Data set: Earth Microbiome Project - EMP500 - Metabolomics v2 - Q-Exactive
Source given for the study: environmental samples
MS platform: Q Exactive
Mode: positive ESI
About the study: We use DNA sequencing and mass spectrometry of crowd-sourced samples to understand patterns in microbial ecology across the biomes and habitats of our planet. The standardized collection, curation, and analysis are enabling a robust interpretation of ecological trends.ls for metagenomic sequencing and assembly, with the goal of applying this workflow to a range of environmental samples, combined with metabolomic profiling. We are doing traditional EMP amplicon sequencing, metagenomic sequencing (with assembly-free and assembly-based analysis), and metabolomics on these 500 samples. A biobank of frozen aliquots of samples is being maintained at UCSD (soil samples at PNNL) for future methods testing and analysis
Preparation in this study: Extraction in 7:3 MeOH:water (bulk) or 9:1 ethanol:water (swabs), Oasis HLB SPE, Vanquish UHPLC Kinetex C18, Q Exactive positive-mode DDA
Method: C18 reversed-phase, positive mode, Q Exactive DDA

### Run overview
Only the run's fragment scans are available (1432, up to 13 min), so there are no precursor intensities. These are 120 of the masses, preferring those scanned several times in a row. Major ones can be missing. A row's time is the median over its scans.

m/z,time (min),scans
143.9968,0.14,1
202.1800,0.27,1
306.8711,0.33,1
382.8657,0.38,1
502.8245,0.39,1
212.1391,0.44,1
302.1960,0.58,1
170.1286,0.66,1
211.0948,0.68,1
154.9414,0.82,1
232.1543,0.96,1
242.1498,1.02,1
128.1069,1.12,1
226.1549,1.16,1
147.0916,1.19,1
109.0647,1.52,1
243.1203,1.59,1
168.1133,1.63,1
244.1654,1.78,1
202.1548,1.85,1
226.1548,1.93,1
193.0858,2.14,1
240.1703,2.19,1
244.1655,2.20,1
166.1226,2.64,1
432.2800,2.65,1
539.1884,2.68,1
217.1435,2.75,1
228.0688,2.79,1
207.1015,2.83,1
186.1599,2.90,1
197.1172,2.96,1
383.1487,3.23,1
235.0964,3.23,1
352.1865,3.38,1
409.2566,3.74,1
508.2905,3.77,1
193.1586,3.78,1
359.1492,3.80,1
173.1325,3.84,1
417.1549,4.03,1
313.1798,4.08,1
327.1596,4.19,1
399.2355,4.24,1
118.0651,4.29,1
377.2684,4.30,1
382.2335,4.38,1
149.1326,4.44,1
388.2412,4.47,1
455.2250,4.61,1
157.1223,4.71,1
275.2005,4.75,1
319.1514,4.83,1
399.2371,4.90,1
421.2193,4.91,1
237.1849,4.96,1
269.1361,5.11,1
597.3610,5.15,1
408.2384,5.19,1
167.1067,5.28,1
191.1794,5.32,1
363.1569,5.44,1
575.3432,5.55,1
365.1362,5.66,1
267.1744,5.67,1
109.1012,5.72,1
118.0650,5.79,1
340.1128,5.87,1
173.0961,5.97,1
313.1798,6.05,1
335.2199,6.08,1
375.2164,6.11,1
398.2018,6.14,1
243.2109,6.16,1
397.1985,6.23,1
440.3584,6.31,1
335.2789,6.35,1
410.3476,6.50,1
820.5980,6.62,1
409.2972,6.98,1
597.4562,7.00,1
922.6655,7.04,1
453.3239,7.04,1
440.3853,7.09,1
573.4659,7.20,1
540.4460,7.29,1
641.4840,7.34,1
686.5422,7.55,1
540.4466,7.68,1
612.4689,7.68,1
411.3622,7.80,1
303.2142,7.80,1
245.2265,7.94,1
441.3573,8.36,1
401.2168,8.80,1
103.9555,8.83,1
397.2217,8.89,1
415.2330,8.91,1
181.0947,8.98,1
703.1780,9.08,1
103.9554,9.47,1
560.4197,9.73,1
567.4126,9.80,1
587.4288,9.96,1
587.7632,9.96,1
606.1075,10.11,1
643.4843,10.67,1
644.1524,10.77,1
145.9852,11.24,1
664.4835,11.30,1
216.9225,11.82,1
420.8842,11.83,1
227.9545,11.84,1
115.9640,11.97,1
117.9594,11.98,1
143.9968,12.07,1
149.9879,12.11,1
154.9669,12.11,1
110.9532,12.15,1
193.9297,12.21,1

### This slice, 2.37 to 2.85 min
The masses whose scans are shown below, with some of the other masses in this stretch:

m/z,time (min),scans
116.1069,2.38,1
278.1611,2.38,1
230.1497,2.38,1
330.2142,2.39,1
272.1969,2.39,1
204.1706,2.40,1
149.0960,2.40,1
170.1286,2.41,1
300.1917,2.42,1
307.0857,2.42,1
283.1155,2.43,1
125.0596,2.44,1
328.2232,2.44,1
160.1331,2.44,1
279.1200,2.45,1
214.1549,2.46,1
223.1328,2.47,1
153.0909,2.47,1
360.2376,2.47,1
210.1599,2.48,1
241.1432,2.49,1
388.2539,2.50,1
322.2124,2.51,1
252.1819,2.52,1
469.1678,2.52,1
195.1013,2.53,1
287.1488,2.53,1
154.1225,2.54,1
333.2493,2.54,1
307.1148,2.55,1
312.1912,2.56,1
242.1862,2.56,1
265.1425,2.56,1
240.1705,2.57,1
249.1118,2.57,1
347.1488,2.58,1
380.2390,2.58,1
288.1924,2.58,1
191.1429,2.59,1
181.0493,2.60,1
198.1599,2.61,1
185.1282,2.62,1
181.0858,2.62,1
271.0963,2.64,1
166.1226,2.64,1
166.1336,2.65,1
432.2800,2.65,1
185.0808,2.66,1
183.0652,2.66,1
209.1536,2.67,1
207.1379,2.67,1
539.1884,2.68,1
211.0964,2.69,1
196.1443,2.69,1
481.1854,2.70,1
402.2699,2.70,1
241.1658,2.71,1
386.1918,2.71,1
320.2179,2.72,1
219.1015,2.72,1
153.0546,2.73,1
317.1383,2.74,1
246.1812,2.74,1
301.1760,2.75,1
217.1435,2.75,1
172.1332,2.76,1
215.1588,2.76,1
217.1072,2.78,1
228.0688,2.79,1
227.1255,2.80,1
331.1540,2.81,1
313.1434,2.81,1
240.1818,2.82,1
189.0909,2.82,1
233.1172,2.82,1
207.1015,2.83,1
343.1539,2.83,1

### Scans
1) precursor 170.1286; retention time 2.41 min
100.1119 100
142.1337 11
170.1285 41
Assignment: Likely formula C8H15N3O ([M+H]+, ion C8H16N3O+).
Possible structures for C8H15N3O [M+H]+ (probability): 0.49 2-amino-4-pentyl-1,4-dihydroimidazol-5-one, CCCCCC1N=C(N)NC1=O | 0.04 2-amino-4-methyl-4-(2-methylpropyl)-1H-imidazol-5-one, CC(C)CC1(C)N=C(N)NC1=O | 0.47 none of these

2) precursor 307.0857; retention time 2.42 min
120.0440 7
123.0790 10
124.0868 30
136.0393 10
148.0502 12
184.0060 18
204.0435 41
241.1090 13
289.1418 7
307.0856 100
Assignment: Likely Cc1cc(C)nc(NS(=O)(=O)c2ccc(NC=O)cc2)n1 (C13H14N4O3S, [M+H]+). Class: Benzene and substituted derivatives.
Possible structures for C13H14N4O3S [M+H]+ (probability): 0.72 Cc1cc(C)nc(NS(=O)(=O)c2ccc(NC=O)cc2)n1 | 0.28 none of these

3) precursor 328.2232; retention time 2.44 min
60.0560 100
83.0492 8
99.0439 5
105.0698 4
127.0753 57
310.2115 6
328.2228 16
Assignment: Ion formula probably C16H30N3O4+.

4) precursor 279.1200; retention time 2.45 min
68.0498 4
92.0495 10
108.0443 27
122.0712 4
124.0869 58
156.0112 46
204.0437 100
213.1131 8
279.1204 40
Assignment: The ion is C13H20NaO5+. This ion alone may not settle the call. Much of the strong signal is not assigned to this ion.

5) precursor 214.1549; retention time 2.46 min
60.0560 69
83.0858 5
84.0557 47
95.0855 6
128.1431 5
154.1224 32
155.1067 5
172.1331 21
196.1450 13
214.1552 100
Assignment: The ion is C10H20N3O2+.

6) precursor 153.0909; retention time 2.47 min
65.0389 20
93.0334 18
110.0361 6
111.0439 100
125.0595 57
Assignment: The ion is C9H13O2+.

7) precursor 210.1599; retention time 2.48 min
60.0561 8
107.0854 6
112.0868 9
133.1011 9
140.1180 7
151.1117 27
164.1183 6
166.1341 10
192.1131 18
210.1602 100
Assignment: Neutral losses: C2H6O to 164.1183. Likely formula C11H19N3O ([M+H]+, ion C11H20N3O+).

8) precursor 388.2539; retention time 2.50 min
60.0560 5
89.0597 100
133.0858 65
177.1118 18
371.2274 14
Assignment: Neutral losses: NH3 to 371.2274. Likely Octaethylene glycol, OCCOCCOCCOCCOCCOCCOCCOCCO (C16H34O9, [M+NH4]+). Class: Organooxygen compounds.
Possible structures for C16H34O9 [M+NH4]+ (probability): 0.90 Octaethylene glycol, OCCOCCOCCOCCOCCOCCOCCOCCO | 0.10 none of these

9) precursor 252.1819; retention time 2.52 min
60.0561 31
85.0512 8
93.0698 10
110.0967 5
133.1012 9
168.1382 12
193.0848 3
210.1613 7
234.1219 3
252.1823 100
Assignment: The ion is C12H22N5O+. This ion alone may not settle the call.

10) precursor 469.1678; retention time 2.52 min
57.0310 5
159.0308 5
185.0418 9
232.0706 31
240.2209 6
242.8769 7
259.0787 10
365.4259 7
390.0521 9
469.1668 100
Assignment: Ion formula probably C20H30NaO11+.
Possible structures for C20H30O11 [M+Na]+ (probability): 0.12 COc1cc(C=CCO)cc(OC)c1OC(CO)COC1OC(CO)C(O)C(O)C1O | 0.88 none of these

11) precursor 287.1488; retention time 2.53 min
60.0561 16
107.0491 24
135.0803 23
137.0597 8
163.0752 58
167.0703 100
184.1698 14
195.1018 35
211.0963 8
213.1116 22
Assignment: Tentatively COc1cc(CCCO)cc(OC)c1OC(CO)CO (C14H22O6, [M+H]+). Class: Benzene and substituted derivatives.
Possible structures for C14H22O6 [M+H]+ (probability): 0.66 COc1cc(CCCO)cc(OC)c1OC(CO)CO | 0.34 none of these

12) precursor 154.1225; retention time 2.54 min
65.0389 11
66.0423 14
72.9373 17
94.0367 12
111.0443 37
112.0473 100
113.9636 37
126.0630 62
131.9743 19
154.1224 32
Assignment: Ion formula probably C9H16NO+. Much of the strong signal is not assigned to this ion.

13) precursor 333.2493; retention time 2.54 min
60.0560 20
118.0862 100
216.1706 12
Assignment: Ion formula probably C15H33N4O4+. This ion alone may not settle the call.

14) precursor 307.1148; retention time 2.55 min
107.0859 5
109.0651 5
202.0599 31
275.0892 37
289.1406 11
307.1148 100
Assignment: Neutral losses: CH4O to 275.0892. Likely formula C14H20O6 ([M+Na]+, ion C14H20NaO6+).

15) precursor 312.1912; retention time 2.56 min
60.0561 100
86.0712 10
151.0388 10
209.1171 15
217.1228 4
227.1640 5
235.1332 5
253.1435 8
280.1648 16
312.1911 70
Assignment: Neutral losses: CH4O to 280.1648. Ion formula probably C15H26N3O4+. This scan alone may not settle the call.
Possible structures for C15H25N3O4 [M+H]+ (probability): 0.18 CCCCCC1OC(O)CC1n1cnc(CC(N)C(=O)O)c1 | 0.82 none of these

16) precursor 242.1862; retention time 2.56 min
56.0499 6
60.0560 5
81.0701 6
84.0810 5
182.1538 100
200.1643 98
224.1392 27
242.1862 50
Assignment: The ion is C12H24N3O2+. This scan alone may not settle the call.
Possible structures (probability): 0.08 isoleucyl-lysine, CCC(C)C(N)C(=O)NC(CCCCN)C(=O)O as [M+H-H2O]+ | 0.06 3-(4-aminobutyl)-6-(2-methylpropyl)piperazine-2,5-dione, CC(C)CC1NC(=O)C(CCCCN)NC1=O as [M+H]+ | 0.86 none of these

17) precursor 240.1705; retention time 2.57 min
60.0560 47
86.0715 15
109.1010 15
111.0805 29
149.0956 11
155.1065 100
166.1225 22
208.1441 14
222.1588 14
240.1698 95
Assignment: The ion is C12H22N3O2+.

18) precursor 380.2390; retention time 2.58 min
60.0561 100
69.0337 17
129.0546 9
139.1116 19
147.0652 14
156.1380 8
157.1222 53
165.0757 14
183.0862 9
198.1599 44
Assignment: Fragments with one fitting formula: 165.0757 C6H13O5+, 157.1222 C9H17O2+, 147.0652 C6H11O4+, 139.1116 C9H15O+, 69.0337 C4H5O+. Ranked ion formulas (unconfirmed): C16H34N3O7+ 0.11. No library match.

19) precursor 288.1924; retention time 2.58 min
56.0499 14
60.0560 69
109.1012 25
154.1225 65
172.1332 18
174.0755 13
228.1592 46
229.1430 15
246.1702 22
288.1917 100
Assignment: Ion formula probably C13H26N3O4+.

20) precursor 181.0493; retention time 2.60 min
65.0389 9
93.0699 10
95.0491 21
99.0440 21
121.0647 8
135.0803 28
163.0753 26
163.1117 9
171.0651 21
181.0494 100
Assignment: Neutral losses: C3H2O3 to 95.0491. The ion is C9H9O4+.

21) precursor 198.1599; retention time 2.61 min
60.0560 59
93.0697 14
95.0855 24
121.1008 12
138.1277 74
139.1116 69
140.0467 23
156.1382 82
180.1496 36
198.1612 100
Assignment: The ion is C10H20N3O+.

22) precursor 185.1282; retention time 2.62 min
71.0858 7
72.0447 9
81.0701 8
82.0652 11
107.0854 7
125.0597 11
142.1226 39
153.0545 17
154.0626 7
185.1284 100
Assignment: Neutral losses: HNCO to 142.1226. Likely formula C9H16N2O2 ([M+H]+, ion C9H17N2O2+).

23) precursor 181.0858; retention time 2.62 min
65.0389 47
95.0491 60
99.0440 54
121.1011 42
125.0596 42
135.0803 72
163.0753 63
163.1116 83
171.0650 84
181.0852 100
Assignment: Neutral losses: H2O to 163.0753, CH2O2 to 135.0803. The ion is C10H13O3+.

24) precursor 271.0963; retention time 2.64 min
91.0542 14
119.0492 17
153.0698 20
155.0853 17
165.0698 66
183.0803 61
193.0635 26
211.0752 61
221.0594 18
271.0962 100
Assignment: Neutral losses: C2H4O2 to 211.0752. [M+H]+ of C16H14O4; a weak lead is COc1cc(C=Cc2ccc(O)c(C=O)c2)ccc1O or something close to it. Class: Stilbenes.
Possible structures for C16H14O4 [M+H]+ (probability): 0.12 COc1cc(C=Cc2ccc(O)c(C=O)c2)ccc1O | 0.05 COc1cc(C=Cc2ccc(O)cc2)cc(C=O)c1O (in silico) | 0.83 none of these

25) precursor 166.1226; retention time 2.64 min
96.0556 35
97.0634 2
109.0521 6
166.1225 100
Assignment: The ion is C10H16NO+.

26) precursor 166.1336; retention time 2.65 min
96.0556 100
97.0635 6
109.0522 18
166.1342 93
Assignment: The ion is C9H16N3+.

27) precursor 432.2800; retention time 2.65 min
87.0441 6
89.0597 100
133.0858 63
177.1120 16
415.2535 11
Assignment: Neutral losses: NH3 to 415.2535. Likely Nonaethylene glycol, OCCOCCOCCOCCOCCOCCOCCOCCOCCO (C18H38O10, [M+NH4]+). Class: Organooxygen compounds.
Possible structures for C18H38O10 [M+NH4]+ (probability): 0.88 Nonaethylene glycol, OCCOCCOCCOCCOCCOCCOCCOCCOCCO | 0.12 none of these

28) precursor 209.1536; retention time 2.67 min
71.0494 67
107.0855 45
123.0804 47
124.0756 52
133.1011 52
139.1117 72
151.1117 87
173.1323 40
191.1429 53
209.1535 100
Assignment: Neutral losses: H2O to 191.1429, 2 H2O to 173.1323. Likely formula C13H20O2 ([M+H]+, ion C13H21O2+).
Possible structures for C13H20O2 [M+H]+ (probability): 0.07 CC(=O)C=CC12OC1(C)CCCC2(C)C | 0.04 2,4,4-Trimethyl-3-(3-oxobutyl)cyclohex-2-enone, CC(=O)CCC1=C(C)C(=O)CCC1(C)C | 0.89 none of these

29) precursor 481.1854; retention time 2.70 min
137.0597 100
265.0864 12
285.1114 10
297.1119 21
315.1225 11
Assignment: Ion formula probably C27H29O8+.

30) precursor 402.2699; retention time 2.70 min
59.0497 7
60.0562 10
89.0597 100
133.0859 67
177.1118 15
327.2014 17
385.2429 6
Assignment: Likely formula C17H36O9 ([M+NH4]+, ion C17H40NO9+).
Possible structures for C17H36O9 [M+NH4]+ (probability): 0.23 COCCOCCOCCOCCOCCOCCOCCOCCO | 0.06 OCCOCCOCCOCCCOCCOCCOCCOCCO (in silico) | 0.03 OCCOCCOCCCOCCOCCOCCOCCOCCO (in silico) | 0.68 none of these

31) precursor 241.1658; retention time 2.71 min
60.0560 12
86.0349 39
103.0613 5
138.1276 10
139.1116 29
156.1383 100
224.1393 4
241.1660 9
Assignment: Likely formula C11H20N4O2 ([M+H]+, ion C11H21N4O2+).

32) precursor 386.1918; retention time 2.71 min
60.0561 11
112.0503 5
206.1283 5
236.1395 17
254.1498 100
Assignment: Likely formula C17H27N3O7 ([M+H]+, ion C17H28N3O7+). Class: Pyrimidine nucleosides.

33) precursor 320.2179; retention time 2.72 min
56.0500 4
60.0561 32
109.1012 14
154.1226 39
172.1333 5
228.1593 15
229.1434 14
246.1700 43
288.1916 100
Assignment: Neutral losses: CH4O to 288.1916. Ion formula probably C14H30N3O5+.

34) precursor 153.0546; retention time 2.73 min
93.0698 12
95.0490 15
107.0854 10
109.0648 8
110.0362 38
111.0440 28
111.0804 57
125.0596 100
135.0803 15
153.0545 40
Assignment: Neutral losses: CO to 125.0596, C2H2O to 111.0440. Likely formula C8H8O3 ([M+H]+, ion C8H9O3+).
Possible structures for C8H8O3 [M+H]+ (probability): 0.18 Vanillin, COc1cc(C=O)ccc1O | 0.08 2-Hydroxy-5-methoxybenzaldehyde, COc1ccc(O)c(C=O)c1 | 0.05 Ortho-Vanillin, COc1cccc(C=O)c1O | 0.04 2-hydroxy-4-methoxybenzaldehyde, COc1ccc(C=O)c(O)c1 | 0.65 none of these

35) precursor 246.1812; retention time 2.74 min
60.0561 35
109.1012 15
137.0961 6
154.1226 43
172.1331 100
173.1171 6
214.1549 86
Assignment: Neutral losses: CH4O to 214.1549. Likely formula C11H23N3O3 ([M+H]+, ion C11H24N3O3+).

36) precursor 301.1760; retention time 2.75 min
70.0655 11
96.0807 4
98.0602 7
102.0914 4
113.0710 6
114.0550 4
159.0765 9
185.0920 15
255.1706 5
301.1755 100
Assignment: Neutral losses: CH2O2 to 255.1706. Ion formula probably C14H25N2O5+. This spectrum alone may not be enough to confirm it.

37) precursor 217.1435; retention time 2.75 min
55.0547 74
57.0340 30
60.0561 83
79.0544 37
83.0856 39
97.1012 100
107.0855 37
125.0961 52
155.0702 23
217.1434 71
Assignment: A weak lead: MG 8:0;O, C11H22O5, [M+H-H2O]+.

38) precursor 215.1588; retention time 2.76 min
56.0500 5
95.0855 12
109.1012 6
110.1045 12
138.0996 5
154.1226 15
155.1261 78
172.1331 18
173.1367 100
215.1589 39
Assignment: The ion is C10H20N3O2+. What was isolated is the M+1 isotope of that ion.

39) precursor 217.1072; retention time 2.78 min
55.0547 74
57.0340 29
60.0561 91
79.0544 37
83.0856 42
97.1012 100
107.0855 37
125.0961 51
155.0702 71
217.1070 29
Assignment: Neutral losses: C6H10O5 to 55.0547. Ion formula probably C10H17O5+.
Possible structures (probability): 0.09 Lactone G (AA-DEG), O=C1CCCCC(=O)OCCOCCO1 as [M+H]+ | 0.04 bis(2-hydroxyethyl) hexanedioate, O=C(CCCCC(=O)OCCO)OCCO as [M+H-H2O]+ | 0.87 none of these

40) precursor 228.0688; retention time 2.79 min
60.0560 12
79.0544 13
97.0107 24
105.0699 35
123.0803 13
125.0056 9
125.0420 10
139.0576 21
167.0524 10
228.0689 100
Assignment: Ion formula probably C10H14NO3S+.

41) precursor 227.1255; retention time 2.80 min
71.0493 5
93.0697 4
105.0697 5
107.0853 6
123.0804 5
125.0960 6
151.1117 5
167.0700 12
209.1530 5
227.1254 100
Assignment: Fragments with one fitting formula: 71.0493 C4H7O+. No formula scored well. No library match.

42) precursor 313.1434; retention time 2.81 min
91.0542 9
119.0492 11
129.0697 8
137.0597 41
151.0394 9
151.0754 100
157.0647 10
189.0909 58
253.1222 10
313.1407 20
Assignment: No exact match. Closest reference: 1-(4-hydroxy-3-methoxyphenyl)-6-methoxy-2,3-dimethyl-3,4-dihydro-1H-naphthalene-2,7-diol, COc1cc(C2c3cc(O)c(OC)cc3CC(C)C2(C)O)ccc1O ([M+H-H2O]+ 327.1591), shifted by -14.0157 (-CH2). (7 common, 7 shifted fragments) Ion formula C19H21O4+. The link is tentative.

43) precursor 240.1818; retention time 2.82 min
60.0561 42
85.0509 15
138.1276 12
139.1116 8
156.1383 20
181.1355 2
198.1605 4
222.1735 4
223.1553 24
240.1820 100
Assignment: Likely formula C11H21N5O ([M+H]+, ion C11H22N5O+).

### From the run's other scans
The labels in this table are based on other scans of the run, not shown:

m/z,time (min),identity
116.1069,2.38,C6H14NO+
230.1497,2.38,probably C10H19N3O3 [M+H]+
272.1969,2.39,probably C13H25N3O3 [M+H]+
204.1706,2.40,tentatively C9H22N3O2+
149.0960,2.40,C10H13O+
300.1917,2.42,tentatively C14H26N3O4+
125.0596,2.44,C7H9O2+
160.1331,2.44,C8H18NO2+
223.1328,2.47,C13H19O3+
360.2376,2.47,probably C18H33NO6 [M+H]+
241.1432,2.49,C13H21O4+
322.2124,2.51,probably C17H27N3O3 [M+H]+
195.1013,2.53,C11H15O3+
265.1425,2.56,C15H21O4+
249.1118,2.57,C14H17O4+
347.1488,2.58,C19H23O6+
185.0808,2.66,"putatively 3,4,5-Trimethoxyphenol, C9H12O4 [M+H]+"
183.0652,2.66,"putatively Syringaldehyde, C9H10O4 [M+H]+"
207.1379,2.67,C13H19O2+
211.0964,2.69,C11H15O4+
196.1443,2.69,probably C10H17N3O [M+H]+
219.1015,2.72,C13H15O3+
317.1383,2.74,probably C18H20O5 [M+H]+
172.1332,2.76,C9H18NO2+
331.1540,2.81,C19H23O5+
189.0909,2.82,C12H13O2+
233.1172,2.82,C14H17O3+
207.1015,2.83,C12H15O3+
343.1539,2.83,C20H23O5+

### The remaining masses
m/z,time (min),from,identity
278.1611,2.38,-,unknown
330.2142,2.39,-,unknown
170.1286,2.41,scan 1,probably C8H15N3O [M+H]+
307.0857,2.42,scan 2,"likely Cc1cc(C)nc(NS(=O)(=O)c2ccc(NC=O)cc2)n1, C13H14N4O3S [M+H]+"
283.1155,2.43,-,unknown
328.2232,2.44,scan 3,tentatively C16H30N3O4+
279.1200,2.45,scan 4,probably C13H20NaO5+ (the spectrum may be mixed)
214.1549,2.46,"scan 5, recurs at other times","C10H20N3O2+ (perhaps background, or a peak's tail)"
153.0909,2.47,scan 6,C9H13O2+
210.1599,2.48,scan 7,probably C11H19N3O [M+H]+
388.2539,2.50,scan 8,"likely Octaethylene glycol, C16H34O9 [M+NH4]+, usually a lab contaminant"
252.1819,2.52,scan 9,probably C12H22N5O+
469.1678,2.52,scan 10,tentatively C20H30NaO11+
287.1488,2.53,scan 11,"tentatively COc1cc(CCCO)cc(OC)c1OC(CO)CO, C14H22O6 [M+H]+"
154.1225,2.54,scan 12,tentatively C9H16NO+ (the spectrum may be mixed)
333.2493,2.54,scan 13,tentatively C15H33N4O4+
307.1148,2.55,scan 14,probably C14H20O6 [M+Na]+
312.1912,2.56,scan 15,tentatively C15H26N3O4+
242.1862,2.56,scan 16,probably C12H24N3O2+
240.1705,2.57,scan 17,C12H22N3O2+
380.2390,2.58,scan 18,unknown
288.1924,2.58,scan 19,tentatively C13H26N3O4+
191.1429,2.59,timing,probably [M+H-H2O]+ of the molecule that gives 209.1536 (C13H20O2)
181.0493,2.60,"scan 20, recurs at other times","C9H9O4+ (perhaps background, or a peak's tail)"
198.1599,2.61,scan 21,C10H20N3O+
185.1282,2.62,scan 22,probably C9H16N2O2 [M+H]+
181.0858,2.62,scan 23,C10H13O3+
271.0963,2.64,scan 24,"tentatively COc1cc(C=Cc2ccc(O)c(C=O)c2)ccc1O or an isomer, C16H14O4 [M+H]+"
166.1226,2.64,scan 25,probably C10H16NO+
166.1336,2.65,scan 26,C9H16N3+
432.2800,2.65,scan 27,"likely Nonaethylene glycol, C18H38O10 [M+NH4]+, usually a lab contaminant"
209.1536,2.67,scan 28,probably C13H20O2 [M+H]+
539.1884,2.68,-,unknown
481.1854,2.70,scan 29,tentatively C27H29O8+
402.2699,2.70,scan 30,probably C17H36O9 [M+NH4]+
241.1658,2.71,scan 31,probably C11H20N4O2 [M+H]+
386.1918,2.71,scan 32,probably C17H27N3O7 [M+H]+
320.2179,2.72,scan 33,tentatively C14H30N3O5+
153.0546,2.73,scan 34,probably C8H8O3 [M+H]+
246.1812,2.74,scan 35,probably C11H23N3O3 [M+H]+
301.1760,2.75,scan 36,tentatively C14H25N2O5+
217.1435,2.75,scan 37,"tentatively MG 8:0;O, C11H22O5 [M+H-H2O]+"
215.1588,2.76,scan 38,perhaps an isotope peak of C10H20N3O2+
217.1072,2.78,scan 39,tentatively C10H17O5+
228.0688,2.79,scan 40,tentatively C10H14NO3S+
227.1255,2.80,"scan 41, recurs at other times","unknown (perhaps background, or a peak's tail)"
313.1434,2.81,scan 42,C19H21O4+
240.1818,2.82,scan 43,probably C11H21N5O [M+H]+

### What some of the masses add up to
- At 2.67 min, 2 masses probably come from one molecule, C13H20O2: 209.1536 [M+H]+ and 191.1429 [M+H-H2O]+.